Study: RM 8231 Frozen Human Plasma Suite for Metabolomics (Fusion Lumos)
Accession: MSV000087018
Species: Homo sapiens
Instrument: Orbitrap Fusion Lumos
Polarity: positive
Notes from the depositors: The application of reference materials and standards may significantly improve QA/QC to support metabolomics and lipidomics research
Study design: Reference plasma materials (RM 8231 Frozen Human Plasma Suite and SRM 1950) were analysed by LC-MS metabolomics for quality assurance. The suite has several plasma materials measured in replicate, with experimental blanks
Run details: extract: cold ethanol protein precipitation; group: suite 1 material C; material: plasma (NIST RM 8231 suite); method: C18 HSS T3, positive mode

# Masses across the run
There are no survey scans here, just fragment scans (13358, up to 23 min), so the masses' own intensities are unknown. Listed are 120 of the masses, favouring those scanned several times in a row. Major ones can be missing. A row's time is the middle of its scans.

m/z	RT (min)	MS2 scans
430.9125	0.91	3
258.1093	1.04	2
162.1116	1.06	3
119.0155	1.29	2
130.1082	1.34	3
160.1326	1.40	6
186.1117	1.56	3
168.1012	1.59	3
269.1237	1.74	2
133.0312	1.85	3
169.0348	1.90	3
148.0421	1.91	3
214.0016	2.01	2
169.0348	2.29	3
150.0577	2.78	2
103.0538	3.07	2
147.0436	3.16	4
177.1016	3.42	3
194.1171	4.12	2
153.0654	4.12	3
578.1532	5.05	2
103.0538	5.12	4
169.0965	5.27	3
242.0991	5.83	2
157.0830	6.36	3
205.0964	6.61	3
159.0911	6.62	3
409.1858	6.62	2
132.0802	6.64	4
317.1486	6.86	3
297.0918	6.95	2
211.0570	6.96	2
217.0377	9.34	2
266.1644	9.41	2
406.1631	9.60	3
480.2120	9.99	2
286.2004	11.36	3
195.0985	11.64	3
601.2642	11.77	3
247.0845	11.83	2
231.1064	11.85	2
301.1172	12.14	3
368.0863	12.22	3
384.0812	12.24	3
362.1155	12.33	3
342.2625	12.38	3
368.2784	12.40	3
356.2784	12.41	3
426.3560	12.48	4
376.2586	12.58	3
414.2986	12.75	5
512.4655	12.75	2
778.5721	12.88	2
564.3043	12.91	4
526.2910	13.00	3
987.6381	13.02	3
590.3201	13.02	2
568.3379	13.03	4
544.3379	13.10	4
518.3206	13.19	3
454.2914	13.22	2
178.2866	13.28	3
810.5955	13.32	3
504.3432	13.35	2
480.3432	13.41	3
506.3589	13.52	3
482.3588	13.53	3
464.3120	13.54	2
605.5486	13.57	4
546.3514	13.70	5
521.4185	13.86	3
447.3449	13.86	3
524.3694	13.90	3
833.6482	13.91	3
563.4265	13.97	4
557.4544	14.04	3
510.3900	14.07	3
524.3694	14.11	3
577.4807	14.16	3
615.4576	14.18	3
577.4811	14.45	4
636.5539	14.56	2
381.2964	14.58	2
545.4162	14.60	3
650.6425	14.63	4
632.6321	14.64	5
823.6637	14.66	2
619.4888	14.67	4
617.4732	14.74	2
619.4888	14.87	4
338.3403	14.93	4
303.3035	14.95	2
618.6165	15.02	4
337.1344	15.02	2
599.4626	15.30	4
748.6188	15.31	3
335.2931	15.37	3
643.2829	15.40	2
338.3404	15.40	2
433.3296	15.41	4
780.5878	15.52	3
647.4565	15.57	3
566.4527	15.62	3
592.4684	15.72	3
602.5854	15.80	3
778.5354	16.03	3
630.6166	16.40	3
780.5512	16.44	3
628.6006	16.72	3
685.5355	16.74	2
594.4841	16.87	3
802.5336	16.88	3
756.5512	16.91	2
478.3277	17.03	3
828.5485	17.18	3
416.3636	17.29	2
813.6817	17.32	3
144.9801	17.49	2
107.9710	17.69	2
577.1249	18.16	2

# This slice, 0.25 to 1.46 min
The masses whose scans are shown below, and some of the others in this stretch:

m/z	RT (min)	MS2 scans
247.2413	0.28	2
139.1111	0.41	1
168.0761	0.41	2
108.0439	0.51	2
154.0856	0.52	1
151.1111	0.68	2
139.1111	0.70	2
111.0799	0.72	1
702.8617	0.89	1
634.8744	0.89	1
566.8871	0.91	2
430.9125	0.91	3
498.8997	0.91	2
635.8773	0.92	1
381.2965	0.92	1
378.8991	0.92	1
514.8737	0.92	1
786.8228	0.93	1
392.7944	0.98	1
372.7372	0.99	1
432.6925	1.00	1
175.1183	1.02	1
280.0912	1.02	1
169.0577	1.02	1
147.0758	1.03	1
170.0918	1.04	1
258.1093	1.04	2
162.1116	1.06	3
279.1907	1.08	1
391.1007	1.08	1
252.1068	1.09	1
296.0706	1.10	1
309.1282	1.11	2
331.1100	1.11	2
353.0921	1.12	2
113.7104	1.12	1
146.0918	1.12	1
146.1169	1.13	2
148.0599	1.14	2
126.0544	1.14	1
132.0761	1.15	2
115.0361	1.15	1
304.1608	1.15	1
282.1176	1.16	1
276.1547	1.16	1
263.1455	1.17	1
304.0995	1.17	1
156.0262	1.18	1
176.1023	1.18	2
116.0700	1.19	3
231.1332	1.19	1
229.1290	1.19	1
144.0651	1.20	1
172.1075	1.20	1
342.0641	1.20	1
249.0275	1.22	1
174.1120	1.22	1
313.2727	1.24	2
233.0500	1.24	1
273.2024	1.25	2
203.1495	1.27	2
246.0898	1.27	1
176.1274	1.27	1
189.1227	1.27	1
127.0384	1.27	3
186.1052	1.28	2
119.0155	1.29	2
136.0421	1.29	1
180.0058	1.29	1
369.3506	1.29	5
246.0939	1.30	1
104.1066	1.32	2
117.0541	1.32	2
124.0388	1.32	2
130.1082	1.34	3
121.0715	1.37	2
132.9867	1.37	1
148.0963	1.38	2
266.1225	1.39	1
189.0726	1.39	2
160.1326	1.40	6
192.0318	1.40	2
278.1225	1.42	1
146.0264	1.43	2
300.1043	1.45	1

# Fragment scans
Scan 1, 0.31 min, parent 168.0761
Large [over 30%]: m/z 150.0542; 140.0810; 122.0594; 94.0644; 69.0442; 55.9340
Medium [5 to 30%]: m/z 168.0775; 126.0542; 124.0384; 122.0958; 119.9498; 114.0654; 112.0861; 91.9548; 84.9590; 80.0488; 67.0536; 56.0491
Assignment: The ion is C7H10N3O2+. This ion alone may not settle the call. Estimated probability 0.97.
Assigned peaks:
56.0491 C3H6N+
67.0536 C5H7+
69.0442 C3H5N2+ (C4H5NO2 lost)
80.0488 C5H6N+ (C2H4N2O2 lost)
94.0644 C6H8N+ (CH2N2O2 lost)
112.0861 C5H10N3+ (C2O2 lost)
114.0654 C4H8N3O+ (C3H2O lost)
124.0384 C6H6NO2+ (CH4N2 lost)
126.0542 C6H8NO2+ (CH2N2 lost)
140.0810 C6H10N3O+ (CO lost)
168.0775 precursor

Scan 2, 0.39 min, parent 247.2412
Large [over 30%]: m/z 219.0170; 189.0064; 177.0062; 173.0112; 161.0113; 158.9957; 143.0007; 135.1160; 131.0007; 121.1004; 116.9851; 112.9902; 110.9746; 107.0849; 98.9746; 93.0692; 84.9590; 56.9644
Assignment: Tentative composition C18H31+. May be an in-source fragment. Much of the strong signal is not assigned to this ion.

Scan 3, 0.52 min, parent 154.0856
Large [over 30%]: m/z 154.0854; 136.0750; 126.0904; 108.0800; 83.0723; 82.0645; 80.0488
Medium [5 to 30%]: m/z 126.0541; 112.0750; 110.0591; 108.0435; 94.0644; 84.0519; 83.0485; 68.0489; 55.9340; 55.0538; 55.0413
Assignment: The ion is C8H12NO2+. Estimated probability 0.99.
Assigned peaks:
55.0538 C4H7+ (C4H5NO2 lost)
68.0489 C4H6N+ (C4H6O2 lost)
80.0488 C5H6N+ (C3H6O2 lost)
82.0645 C5H8N+ (C3H4O2 lost)
83.0485 C5H7O+ (C3H5NO lost)
94.0644 C6H8N+ (C2H4O2 lost)
108.0435 C6H6NO+ (C2H6O lost)
108.0800 C7H10N+ (CH2O2 lost)
110.0591 C6H8NO+ (C2H4O lost)
112.0750 C6H10NO+ (C2H2O lost)
126.0541 C6H8NO2+ (C2H4 lost)
126.0904 C7H12NO+ (CO lost)
136.0750 C8H10NO+ (H2O lost)
154.0854 precursor

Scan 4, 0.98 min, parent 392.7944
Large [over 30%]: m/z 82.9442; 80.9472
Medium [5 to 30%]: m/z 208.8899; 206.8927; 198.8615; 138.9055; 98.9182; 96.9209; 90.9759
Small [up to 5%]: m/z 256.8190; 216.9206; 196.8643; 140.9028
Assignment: Reads as inorganic or metal-containing ion. Estimated probability 0.80.

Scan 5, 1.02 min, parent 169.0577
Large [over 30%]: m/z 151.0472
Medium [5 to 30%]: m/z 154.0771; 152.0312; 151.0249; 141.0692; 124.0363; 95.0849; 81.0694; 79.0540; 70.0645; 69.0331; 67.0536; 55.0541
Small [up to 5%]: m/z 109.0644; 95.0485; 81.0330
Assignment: Likely formula C5H10N2O3 ([M+Na]+, ion C5H10N2NaO3+). Estimated probability 0.99. Likely class: Carboxylic acids and derivatives.
Assigned peaks:
55.0541 C4H7+
67.0536 C5H7+
69.0331 C4H5O+
70.0645 C4H8N+ (CH2NNaO3 lost)
124.0363 C4H7NNaO2+ (CH3NO lost)
151.0472 C5H8N2NaO2+ (H2O lost)
152.0312 C5H7NNaO3+ (NH3 lost)
Ranked candidates for C5H10N2O3 [M+Na]+:
Glutamine, NC(=O)CCC(N)C(=O)O 0.44
Isoglutamine, NC(=O)C(N)CCC(=O)O 0.07
6-hydroxypiperazine-2-carboxylic acid, O=C(O)C1CNCC(O)N1 0.04
not listed 0.45

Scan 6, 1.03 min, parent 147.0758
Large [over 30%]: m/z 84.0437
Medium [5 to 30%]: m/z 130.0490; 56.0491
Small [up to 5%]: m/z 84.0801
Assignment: Appears at about the same time as scan 5, and together they fit one molecule, C5H10N2O3, as [M+Na]+ there and [M+H]+ here. Putatively Glutamine (C5H10N2O3, [M+H]+): N=C(O)CCC(N)C(=O)O Regioisomers cannot be ruled out by MS2. Class: Organic acids and derivatives / Carboxylic acids and derivatives.
Assigned peaks:
56.0491 C3H6N+ (C2H5NO3 lost)
84.0437 C4H6NO+ (CH5NO2 lost)
130.0490 C5H8NO3+ (NH3 lost)

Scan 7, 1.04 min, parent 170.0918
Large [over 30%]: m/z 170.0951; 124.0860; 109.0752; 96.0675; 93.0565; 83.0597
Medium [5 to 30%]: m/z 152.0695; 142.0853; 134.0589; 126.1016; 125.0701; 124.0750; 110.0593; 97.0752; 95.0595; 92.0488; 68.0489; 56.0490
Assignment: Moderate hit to 1-Methyl-L-histidine, Cn1cnc(CC(N)C(=O)O)c1; C7H11N3O2 as [M+H]+. The formula is firmer than the structure. The isomer 3-methylhistidine (Cn1cncc1CC(N)C(=O)O) fits about as well. Belongs to Carboxylic acids and derivatives.
Assigned peaks:
56.0490 C3H6N+
68.0489 C4H6N+
83.0597 C4H7N2+ (C3H5NO2 lost)
97.0752 C5H9N2+ (C2H3NO2 lost)
109.0752 C6H9N2+ (CH3NO2 lost)
124.0860 C6H10N3+ (CH2O2 lost)
125.0701 C6H9N2O+ (CH3NO lost)
126.1016 C6H12N3+ (CO2 lost)

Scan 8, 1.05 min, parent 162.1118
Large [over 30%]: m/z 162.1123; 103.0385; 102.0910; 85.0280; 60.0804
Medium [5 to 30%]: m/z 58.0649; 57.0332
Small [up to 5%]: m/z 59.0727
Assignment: The ion is C7H16NO3+. Estimated probability 1.00. Likely class: Organonitrogen compounds.
Assigned peaks:
57.0332 C3H5O+
58.0649 C3H8N+
60.0804 C3H10N+
85.0280 C4H5O2+
102.0910 C5H12NO+ (C2H4O2 lost)
103.0385 C4H7O3+ (C3H9N lost)
162.1123 precursor

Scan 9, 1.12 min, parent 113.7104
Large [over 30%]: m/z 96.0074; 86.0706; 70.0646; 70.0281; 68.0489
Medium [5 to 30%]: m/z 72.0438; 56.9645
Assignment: No confident formula. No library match.

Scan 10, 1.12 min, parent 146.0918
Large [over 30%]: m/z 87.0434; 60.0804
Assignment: The ion is C5H12N3O2+. Estimated probability 1.00.
Assigned peaks:
60.0804 C3H10N+ (C2H2N2O2 lost)
87.0434 C4H7O2+ (CH5N3 lost)
Ranked candidates for C5H11N3O2 [M+H]+:
4-guanidinobutanoic acid, NC(N)=NCCCC(=O)O 0.26
not listed 0.74

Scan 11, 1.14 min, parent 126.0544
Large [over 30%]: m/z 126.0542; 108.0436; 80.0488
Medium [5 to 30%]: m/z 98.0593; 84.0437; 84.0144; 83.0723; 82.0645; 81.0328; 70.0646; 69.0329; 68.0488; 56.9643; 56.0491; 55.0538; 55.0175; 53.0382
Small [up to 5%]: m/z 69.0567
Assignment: The ion is C6H8NO2+. Estimated probability 1.00.
Assigned peaks:
53.0382 C4H5+ (C2H3NO2 lost)
55.0175 C3H3O+ (C3H5NO lost)
55.0538 C4H7+ (C2HNO2 lost)
56.0491 C3H6N+ (C3H2O2 lost)
68.0488 C4H6N+ (C2H2O2 lost)
69.0329 C4H5O+ (C2H3NO lost)
70.0646 C4H8N+ (C2O2 lost)
80.0488 C5H6N+ (CH2O2 lost)
81.0328 C5H5O+ (CH3NO lost)
82.0645 C5H8N+ (CO2 lost)
84.0437 C4H6NO+ (C2H2O lost)
98.0593 C5H8NO+ (CO lost)
108.0436 C6H6NO+ (H2O lost)
126.0542 precursor

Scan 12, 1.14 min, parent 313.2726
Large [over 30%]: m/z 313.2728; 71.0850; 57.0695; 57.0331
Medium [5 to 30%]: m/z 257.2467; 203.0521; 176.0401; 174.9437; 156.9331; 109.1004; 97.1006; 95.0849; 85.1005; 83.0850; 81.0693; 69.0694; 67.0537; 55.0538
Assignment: Lipid MG 16:0 (C19H38O4, [M+H-H2O]+); chains and positions are not fixed. Estimated probability 0.91.
Assigned peaks:
55.0538 C4H7+
57.0331 C3H5O+
57.0695 C4H9+
67.0537 C5H7+
69.0694 C5H9+
71.0850 C5H11+
81.0693 C6H9+
83.0850 C6H11+
85.1005 C6H13+
95.0849 C7H11+
97.1006 C7H13+
109.1004 C8H13+
257.2467 C16H33O2+ (C3H4O lost)
313.2728 precursor

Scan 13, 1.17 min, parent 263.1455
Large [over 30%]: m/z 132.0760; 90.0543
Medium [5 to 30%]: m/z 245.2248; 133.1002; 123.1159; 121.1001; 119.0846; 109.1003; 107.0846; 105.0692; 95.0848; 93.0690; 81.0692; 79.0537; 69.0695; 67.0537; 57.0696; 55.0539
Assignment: The ion is C8H19N6O4+. Estimated probability 0.94.
Assigned peaks:
55.0539 C4H7+
57.0696 C4H9+
90.0543 C3H8NO2+
132.0760 C4H10N3O2+

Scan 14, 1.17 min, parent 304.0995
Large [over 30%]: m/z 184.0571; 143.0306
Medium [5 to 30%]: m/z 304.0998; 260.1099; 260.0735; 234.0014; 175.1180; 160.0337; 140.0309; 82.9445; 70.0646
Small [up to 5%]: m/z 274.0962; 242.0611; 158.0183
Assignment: Likely formula C10H19NO8 ([M+Na]+, ion C10H19NNaO8+). Estimated probability 0.97.
Assigned peaks:
70.0646 C4H8N+
140.0309 C4H7NNaO3+
143.0306 C4H8NaO4+
184.0571 C6H11NNaO4+
304.0998 precursor
Ranked candidates for C10H19NO8 [M+Na]+:
CC(O)C(NC(C=O)C(O)C(O)C(O)CO)C(=O)O (in silico) 0.21
not listed 0.79

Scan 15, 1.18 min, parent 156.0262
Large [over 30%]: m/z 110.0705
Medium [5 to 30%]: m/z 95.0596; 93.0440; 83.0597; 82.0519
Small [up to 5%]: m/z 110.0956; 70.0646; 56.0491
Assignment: Tentative composition C4H7NNaO4+. Much of the strong signal is not assigned to this ion.

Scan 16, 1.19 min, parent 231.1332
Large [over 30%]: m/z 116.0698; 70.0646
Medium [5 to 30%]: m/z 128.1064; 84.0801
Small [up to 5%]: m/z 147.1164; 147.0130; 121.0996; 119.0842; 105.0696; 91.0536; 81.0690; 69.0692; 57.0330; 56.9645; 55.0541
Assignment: The ion is C10H19N2O4+. Estimated probability 1.00.
Assigned peaks:
55.0541 C4H7+
70.0646 C4H8N+
84.0801 C5H10N+
105.0696 C8H9+
116.0698 C5H10NO2+
119.0842 C9H11+
128.1064 C7H14NO+

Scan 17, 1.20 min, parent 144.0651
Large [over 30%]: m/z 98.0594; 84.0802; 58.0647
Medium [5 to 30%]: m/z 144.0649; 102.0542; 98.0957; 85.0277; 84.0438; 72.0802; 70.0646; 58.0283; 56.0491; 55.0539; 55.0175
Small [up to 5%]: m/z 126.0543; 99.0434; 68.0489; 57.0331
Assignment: The ion is C6H10NO3+. Estimated probability 1.00.
Assigned peaks:
55.0175 C3H3O+ (C3H7NO2 lost)
55.0539 C4H7+ (C2H3NO3 lost)
56.0491 C3H6N+ (C3H4O3 lost)
58.0283 C2H4NO+ (C4H6O2 lost)
58.0647 C3H8N+ (C3H2O3 lost)
70.0646 C4H8N+ (C2H2O3 lost)
72.0802 C4H10N+ (C2O3 lost)
84.0438 C4H6NO+ (C2H4O2 lost)
85.0277 C4H5O2+ (C2H5NO lost)
98.0594 C5H8NO+ (CH2O2 lost)
99.0434 C5H7O2+ (CH3NO lost)
102.0542 C4H8NO2+ (C2H2O lost)
144.0649 precursor

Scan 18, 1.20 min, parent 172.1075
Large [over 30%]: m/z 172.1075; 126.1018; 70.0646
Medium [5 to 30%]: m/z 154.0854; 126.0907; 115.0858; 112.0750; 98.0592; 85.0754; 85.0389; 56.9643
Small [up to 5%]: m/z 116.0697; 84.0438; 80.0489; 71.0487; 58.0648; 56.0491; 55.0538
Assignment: The ion is C7H14N3O2+. Estimated probability 0.99.
Assigned peaks:
55.0538 C4H7+
56.0491 C3H6N+
58.0648 C3H8N+
70.0646 C4H8N+
71.0487 C4H7O+
80.0489 C5H6N+ (C2H8N2O2 lost)
84.0438 C4H6NO+ (C3H8N2O lost)
85.0389 C3H5N2O+ (C4H9NO lost)
85.0754 C4H9N2+ (C3H5NO2 lost)
98.0592 C5H8NO+ (C2H6N2O lost)
112.0750 C6H10NO+ (CH4N2O lost)
115.0858 C5H11N2O+ (C2H3NO lost)
116.0697 C5H10NO2+ (C2H4N2 lost)
126.1018 C6H12N3+ (CH2O2 lost)
172.1075 precursor

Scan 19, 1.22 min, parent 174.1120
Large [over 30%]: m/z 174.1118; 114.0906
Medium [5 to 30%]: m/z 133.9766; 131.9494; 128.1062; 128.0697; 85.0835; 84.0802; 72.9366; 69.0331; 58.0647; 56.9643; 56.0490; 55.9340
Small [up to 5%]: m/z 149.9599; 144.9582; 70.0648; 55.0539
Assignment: The ion is C8H16NO3+. Estimated probability 0.98.
Assigned peaks:
55.0539 C4H7+
56.0490 C3H6N+
58.0647 C3H8N+
69.0331 C4H5O+
70.0648 C4H8N+
84.0802 C5H10N+ (C3H6O3 lost)
114.0906 C6H12NO+ (C2H4O2 lost)
128.0697 C6H10NO2+ (C2H6O lost)
128.1062 C7H14NO+ (CH2O2 lost)
174.1118 precursor
Ranked candidates for C8H16NO3 [M]+:
COC(=O)C1C(O)CC[N+]1(C)C (in silico) 0.06
COC(=O)C1CC(O)C[N+]1(C)C (in silico) 0.05
(4,4-dimethylmorpholin-4-ium-2-yl) acetate, CC(=O)OC1C[N+](C)(C)CCO1 0.03
not listed 0.86

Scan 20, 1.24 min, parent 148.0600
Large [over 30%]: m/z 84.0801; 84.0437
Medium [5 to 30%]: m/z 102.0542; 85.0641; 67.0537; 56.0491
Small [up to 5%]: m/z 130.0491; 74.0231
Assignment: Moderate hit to glutamic acid, NC(CCC(=O)O)C(=O)O; C5H9NO4 as [M+H]+. The formula is firmer than the structure. Compound class: Organic acids and derivatives / Carboxylic acids and derivatives.
Assigned peaks:
56.0491 C3H6N+ (C2H4O4 lost)
84.0437 C4H6NO+ (CH2O2 + H2O lost)
102.0542 C4H8NO2+ (CH2O2 lost)
130.0491 C5H8NO3+ (H2O lost)

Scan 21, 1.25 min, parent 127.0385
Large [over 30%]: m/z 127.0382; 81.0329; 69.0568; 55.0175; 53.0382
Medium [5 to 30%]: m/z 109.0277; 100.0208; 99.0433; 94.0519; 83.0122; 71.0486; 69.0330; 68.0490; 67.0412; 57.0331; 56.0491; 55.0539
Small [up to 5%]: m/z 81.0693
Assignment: The ion is C6H7O3+. Estimated probability 1.00.
Assigned peaks:
53.0382 C4H5+ (C2H2O3 lost)
55.0175 C3H3O+ (C3H4O2 lost)
55.0539 C4H7+ (C2O3 lost)
57.0331 C3H5O+ (C3H2O2 lost)
69.0330 C4H5O+ (C2H2O2 lost)
71.0486 C4H7O+ (C2O2 lost)
81.0329 C5H5O+ (CH2O2 lost)
83.0122 C4H3O2+ (C2H4O lost)
99.0433 C5H7O2+ (CO lost)
109.0277 C6H5O2+ (H2O lost)
127.0382 precursor

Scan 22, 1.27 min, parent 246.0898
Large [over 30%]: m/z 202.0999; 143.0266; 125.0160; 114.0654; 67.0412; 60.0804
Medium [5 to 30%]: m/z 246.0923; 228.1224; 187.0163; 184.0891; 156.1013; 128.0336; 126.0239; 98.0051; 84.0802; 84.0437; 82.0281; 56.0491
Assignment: Likely formula C9H16N3O3S ([M]+, ion C9H16N3O3S+). Estimated probability 0.73.
Assigned peaks:
56.0491 C3H6N+
60.0804 C3H10N+
82.0281 C4H4NO+
84.0437 C4H6NO+
84.0802 C5H10N+
98.0051 C4H4NS+
114.0654 C4H8N3O+
125.0160 C5H5N2S+
128.0336 C5H6NO3+
143.0266 C5H7N2OS+
156.1013 C8H14NO2+ (CH2N2OS lost)
184.0891 C8H14N3S+ (CH2O3 lost)
187.0163 C6H7N2O3S+ (C3H9N lost)
202.0999 C8H16N3OS+ (CO2 lost)
Ranked candidates:
C[N+](C)(C)C(C(=O)[O-])C(O)c1c[nH]c(=S)[nH]1 as [M]+ 0.18
C[N+](C)(C)C(Cc1cnc(SO)[nH]1)C(=O)O as [M]+ 0.06
not listed 0.76

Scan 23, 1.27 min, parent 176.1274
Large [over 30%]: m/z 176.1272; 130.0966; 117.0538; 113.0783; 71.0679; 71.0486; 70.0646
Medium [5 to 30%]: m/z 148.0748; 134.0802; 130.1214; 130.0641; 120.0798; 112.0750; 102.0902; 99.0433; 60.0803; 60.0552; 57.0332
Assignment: The ion is C8H18NO3+. Estimated probability 0.92.
Assigned peaks:
57.0332 C3H5O+
60.0803 C3H10N+
70.0646 C4H8N+
71.0486 C4H7O+
99.0433 C5H7O2+
102.0902 C5H12NO+ (C3H6O2 lost)
112.0750 C6H10NO+
117.0538 C5H9O3+ (C3H9N lost)
130.1214 C7H16NO+ (CH2O2 lost)
134.0802 C5H12NO3+ (C3H6 lost)
176.1272 precursor

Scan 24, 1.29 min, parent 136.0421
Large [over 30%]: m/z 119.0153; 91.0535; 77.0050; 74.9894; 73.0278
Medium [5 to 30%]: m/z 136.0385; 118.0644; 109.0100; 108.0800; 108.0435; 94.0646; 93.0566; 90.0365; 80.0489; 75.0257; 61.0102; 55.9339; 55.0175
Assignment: Tentatively Methylcysteine, CSCC(N)C(=O)O (C4H9NO2S, [M+H]+). Estimated probability 0.58. Likely class: Carboxylic acids and derivatives.
Assigned peaks:
55.0175 C3H3O+
61.0102 C2H5S+ (C2H5NO2 lost)
73.0278 C3H5O2+ (CH5NS lost)
74.9894 C2H3OS+ (C2H7NO lost)
75.0257 C3H7S+ (CH3NO2 lost)
77.0050 C2H5OS+ (C2H5NO lost)
90.0365 C3H8NS+ (CH2O2 lost)
119.0153 C4H7O2S+ (NH3 lost)
Ranked candidates for C4H9NO2S [M+H]+:
Methylcysteine, CSCC(N)C(=O)O 0.58
not listed 0.42

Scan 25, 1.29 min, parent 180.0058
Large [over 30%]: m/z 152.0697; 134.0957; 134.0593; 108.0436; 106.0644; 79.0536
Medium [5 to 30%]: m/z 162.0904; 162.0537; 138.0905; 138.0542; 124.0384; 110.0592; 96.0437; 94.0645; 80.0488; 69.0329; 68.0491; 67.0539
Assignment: Appears at about the same time as scan 24, and the two masses fit one molecule, C4H9NO2S, as [M+H]+ there and [M+2Na-H]+ here. Without that clue: Fragments with one fitting formula: 96.0437 C5H6NO+, 69.0329 C4H5O+, 68.0491 C4H6N+. No confident formula. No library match.

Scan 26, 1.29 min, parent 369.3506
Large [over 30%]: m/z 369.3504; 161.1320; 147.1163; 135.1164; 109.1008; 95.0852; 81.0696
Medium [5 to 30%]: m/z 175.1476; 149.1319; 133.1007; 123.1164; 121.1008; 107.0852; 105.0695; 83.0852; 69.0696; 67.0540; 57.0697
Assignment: The ion is C27H45+. Estimated probability 1.00. Likely class: Steroids and steroid derivatives.
Assigned peaks:
57.0697 C4H9+
67.0540 C5H7+
69.0696 C5H9+
81.0696 C6H9+
83.0852 C6H11+
95.0852 C7H11+
105.0695 C8H9+
107.0852 C8H11+
109.1008 C8H13+
121.1008 C9H13+
123.1164 C9H15+
133.1007 C10H13+
135.1164 C10H15+
147.1163 C11H15+
149.1319 C11H17+
161.1320 C12H17+
175.1476 C13H19+
369.3504 precursor
Ranked candidates:
Cholestan-3-One, CC(C)CCCC(C)C1CCC2C3CCC4CC(=O)CCC4(C)C3CCC12C as [M+H-H2O]+ 0.18
5-beta-cholestan-3-beta,6-beta-diol, CC(C)CCCC(C)C1CCC2C3CC(O)C4CC(O)CCC4(C)C3CCC12C as [M+H-2H2O]+ 0.07
5beta-cholestane-3alpha,7alpha-diol, CC(C)CCCC(C)C1CCC2C3C(O)CC4CC(O)CCC4(C)C3CCC12C as [M+H-2H2O]+ 0.06
5alpha-Hydroxycholesterol, CC(C)CCCC(C)C1CCC2C3CCC4(O)CC(O)CCC4(C)C3CCC12C as [M+H-2H2O]+ 0.06
CC(C)CCCC(C)C1CCC2C3CCC4CC(O)CC(O)C4(C)C3CCC12C as [M+H-2H2O]+ 0.05
not listed 0.58

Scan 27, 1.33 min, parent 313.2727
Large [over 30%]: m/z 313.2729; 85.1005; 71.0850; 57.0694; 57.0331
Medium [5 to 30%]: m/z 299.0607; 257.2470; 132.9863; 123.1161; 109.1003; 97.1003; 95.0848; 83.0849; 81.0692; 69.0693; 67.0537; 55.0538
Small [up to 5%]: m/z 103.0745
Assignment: Lipid MG 16:0 (C19H38O4, [M+H-H2O]+); chains and positions are not fixed. Estimated probability 0.92.
Assigned peaks:
55.0538 C4H7+
57.0331 C3H5O+
57.0694 C4H9+
67.0537 C5H7+
69.0693 C5H9+
71.0850 C5H11+
81.0692 C6H9+
83.0849 C6H11+
85.1005 C6H13+
95.0848 C7H11+
97.1003 C7H13+
109.1003 C8H13+
123.1161 C9H15+
313.2729 precursor

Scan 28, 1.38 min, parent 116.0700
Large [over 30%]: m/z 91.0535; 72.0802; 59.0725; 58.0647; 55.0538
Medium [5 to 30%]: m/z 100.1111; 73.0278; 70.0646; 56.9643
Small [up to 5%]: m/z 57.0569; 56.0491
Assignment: The ion is C5H10NO2+. Estimated probability 0.93.
Assigned peaks:
55.0538 C4H7+ (CH3NO2 lost)
58.0647 C3H8N+ (C2H2O2 lost)
70.0646 C4H8N+ (CH2O2 lost)
72.0802 C4H10N+ (CO2 lost)
73.0278 C3H5O2+ (C2H5N lost)
Ranked candidates for C5H10NO2 [M]+:
C[N+](C)(C)C(=O)C=O (in silico) 0.13
C[N+]1(C)CC1C(=O)O (in silico) 0.05
C[N+](C)(C)C1OC1=O (in silico) 0.04
3,3-dimethyl-1,3-oxazolidin-3-ium-2-one, C[N+]1(C)CCOC1=O 0.04
not listed 0.74

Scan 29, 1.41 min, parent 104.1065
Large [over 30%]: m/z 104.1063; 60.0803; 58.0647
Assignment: [M]+ of C5H14NO; a weak lead is Choline, C[N+](C)(C)CCO or something close to it. Estimated probability 0.62. Likely class: Organonitrogen compounds.
Assigned peaks:
58.0647 C3H8N+ (C2H6O lost)
60.0803 C3H10N+ (C2H4O lost)
104.1063 precursor
Ranked candidates for C5H14NO [M]+:
Choline, C[N+](C)(C)CCO 0.46
not listed 0.54

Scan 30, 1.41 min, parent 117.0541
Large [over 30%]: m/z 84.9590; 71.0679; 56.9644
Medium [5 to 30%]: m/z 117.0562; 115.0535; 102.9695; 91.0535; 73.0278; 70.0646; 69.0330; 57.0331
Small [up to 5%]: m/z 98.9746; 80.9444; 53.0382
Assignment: Fragments with one fitting formula: 73.0278 C3H5O2+, 69.0330 C4H5O+, 57.0331 C3H5O+. No confident formula. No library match.

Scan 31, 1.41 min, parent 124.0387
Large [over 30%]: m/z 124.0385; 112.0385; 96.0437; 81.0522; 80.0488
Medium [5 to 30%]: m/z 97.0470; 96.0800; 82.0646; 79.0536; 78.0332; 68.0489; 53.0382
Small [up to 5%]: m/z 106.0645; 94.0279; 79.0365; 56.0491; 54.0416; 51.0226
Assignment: Likely formula C6H5NO2 ([M+H]+, ion C6H6NO2+). Estimated probability 0.81.
Assigned peaks:
53.0382 C4H5+ (C2HNO2 lost)
68.0489 C4H6N+ (C2O2 lost)
78.0332 C5H4N+ (CH2O2 lost)
80.0488 C5H6N+ (CO2 lost)
94.0279 C5H4NO+ (CH2O lost)
96.0437 C5H6NO+ (CO lost)
124.0385 precursor

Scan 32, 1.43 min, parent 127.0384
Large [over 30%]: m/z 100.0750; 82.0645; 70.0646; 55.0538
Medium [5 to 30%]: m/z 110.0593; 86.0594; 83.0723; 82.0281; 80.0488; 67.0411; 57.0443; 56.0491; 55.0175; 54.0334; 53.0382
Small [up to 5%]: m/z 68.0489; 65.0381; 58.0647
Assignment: Fragments with one fitting formula: 82.0281 C4H4NO+, 57.0443 C2H5N2+, 55.0538 C4H7+, 55.0175 C3H3O+, 54.0334 C3H4N+, 53.0382 C4H5+. No confident formula. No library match.

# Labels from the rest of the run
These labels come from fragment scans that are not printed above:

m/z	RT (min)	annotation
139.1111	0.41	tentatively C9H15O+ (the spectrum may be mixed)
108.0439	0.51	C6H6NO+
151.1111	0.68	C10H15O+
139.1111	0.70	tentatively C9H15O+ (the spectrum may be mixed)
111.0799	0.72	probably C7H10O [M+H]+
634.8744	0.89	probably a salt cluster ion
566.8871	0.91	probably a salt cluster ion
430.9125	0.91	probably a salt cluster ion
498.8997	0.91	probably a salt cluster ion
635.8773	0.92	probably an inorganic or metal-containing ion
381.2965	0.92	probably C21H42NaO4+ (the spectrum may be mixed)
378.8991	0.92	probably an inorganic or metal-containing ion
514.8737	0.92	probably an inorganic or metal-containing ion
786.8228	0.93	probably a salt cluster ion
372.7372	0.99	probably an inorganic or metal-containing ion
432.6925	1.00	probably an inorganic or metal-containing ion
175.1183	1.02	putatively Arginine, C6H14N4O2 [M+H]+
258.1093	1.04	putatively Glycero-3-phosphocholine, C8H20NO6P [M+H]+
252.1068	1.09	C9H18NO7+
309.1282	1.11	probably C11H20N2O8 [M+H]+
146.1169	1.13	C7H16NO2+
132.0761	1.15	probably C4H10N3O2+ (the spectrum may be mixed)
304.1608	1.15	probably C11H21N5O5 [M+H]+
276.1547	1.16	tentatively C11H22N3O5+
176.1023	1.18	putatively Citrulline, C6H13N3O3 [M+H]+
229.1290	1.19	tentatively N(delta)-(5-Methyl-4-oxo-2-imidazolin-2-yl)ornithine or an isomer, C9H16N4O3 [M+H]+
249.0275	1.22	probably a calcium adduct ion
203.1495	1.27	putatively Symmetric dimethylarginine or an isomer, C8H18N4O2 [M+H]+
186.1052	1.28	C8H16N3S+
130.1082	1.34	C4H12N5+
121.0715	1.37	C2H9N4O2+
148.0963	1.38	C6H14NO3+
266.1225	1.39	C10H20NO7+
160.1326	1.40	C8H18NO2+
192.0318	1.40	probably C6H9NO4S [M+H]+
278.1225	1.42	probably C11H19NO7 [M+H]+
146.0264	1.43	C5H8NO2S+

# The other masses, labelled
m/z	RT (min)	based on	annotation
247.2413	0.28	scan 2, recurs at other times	tentatively C18H31+ (the spectrum may be mixed) (perhaps background, or a peak's tail)
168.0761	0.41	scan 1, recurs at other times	probably C7H10N3O2+ (perhaps background, or a peak's tail)
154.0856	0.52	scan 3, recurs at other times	C8H12NO2+ (perhaps background, or a peak's tail)
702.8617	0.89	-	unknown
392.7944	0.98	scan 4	probably an inorganic or metal-containing ion
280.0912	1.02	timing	probably [M+Na]+ of the molecule that gives 258.1093 (putatively Glycero-3-phosphocholine)
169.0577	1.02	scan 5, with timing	probably [M+Na]+ of the molecule that gives 147.0758 (putatively Glutamine)
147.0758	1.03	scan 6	putatively Glutamine, C5H10N2O3 [M+H]+
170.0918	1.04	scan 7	tentatively 1-Methyl-L-histidine or an isomer, C7H11N3O2 [M+H]+
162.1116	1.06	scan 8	C7H16NO3+
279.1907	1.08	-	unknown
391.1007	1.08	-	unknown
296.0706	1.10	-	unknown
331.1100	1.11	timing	probably [M+Na]+ of the molecule that gives 309.1282 (C11H20N2O8)
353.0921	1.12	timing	probably [M+2Na-H]+ of the molecule that gives 309.1282 (C11H20N2O8)
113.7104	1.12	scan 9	unknown
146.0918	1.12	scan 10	C5H12N3O2+
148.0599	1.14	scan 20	tentatively glutamic acid or an isomer, C5H9NO4 [M+H]+
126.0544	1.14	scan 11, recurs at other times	C6H8NO2+ (perhaps background, or a peak's tail)
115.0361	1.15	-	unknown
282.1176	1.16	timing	probably [M+H]+ of the molecule that gives 304.0995 (C10H19NO8)
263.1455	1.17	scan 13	C8H19N6O4+
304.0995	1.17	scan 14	probably C10H19NO8 [M+Na]+
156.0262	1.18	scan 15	tentatively C4H7NNaO4+ (the spectrum may be mixed)
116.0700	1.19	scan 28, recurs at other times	C5H10NO2+ (perhaps background, or a peak's tail)
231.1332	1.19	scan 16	C10H19N2O4+
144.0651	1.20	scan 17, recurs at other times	C6H10NO3+ (perhaps background, or a peak's tail)
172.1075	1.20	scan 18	C7H14N3O2+
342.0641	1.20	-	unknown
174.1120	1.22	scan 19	C8H16NO3+
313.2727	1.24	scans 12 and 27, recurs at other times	MG 16:0, C19H38O4 [M+H-H2O]+ (perhaps background, or a peak's tail)
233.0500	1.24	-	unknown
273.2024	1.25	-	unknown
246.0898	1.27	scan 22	probably C9H16N3O3S [M]+
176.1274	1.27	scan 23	C8H18NO3+
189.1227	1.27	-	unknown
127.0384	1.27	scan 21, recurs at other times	C6H7O3+ (perhaps background, or a peak's tail)
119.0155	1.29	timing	probably [M+H-NH3]+ of the molecule that gives 136.0421 (tentatively Methylcysteine)
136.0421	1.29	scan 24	tentatively Methylcysteine, C4H9NO2S [M+H]+
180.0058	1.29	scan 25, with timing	probably [M+2Na-H]+ of the molecule that gives 136.0421 (tentatively Methylcysteine)
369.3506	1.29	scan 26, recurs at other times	C27H45+ (perhaps background, or a peak's tail)
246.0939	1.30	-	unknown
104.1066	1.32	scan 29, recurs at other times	tentatively Choline or an isomer, C5H14NO [M]+ (perhaps background, or a peak's tail)
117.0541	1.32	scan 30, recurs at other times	unknown (perhaps background, or a peak's tail)
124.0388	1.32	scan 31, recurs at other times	probably C6H5NO2 [M+H]+ (perhaps background, or a peak's tail)
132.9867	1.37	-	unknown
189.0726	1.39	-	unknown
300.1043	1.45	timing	probably [M+Na]+ of the molecule that gives 278.1225 (C11H19NO7)

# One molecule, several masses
- At 1.03 min, 2 masses probably come from one molecule, putatively Glutamine (C5H10N2O3): 147.0758 [M+H]+ and 169.0577 [M+Na]+.
- At 1.04 min, 2 masses probably come from one molecule, putatively Glycero-3-phosphocholine (C8H20NO6P): 258.1093 [M+H]+ and 280.0912 [M+Na]+.
- At 1.11 min, 3 masses probably come from one molecule, C11H20N2O8: 309.1282 [M+H]+, 331.1100 [M+Na]+ and 353.0921 [M+2Na-H]+.
- At 1.17 min, 2 masses probably come from one molecule, C10H19NO8: 304.0995 [M+Na]+ and 282.1176 [M+H]+.
- At 1.29 min, 3 masses probably come from one molecule, tentatively Methylcysteine (C4H9NO2S): 136.0421 [M+H]+, 180.0058 [M+2Na-H]+ and 119.0155 [M+H-NH3]+.
- At 1.42 min, 2 masses probably come from one molecule, C11H19NO7: 278.1225 [M+H]+ and 300.1043 [M+Na]+.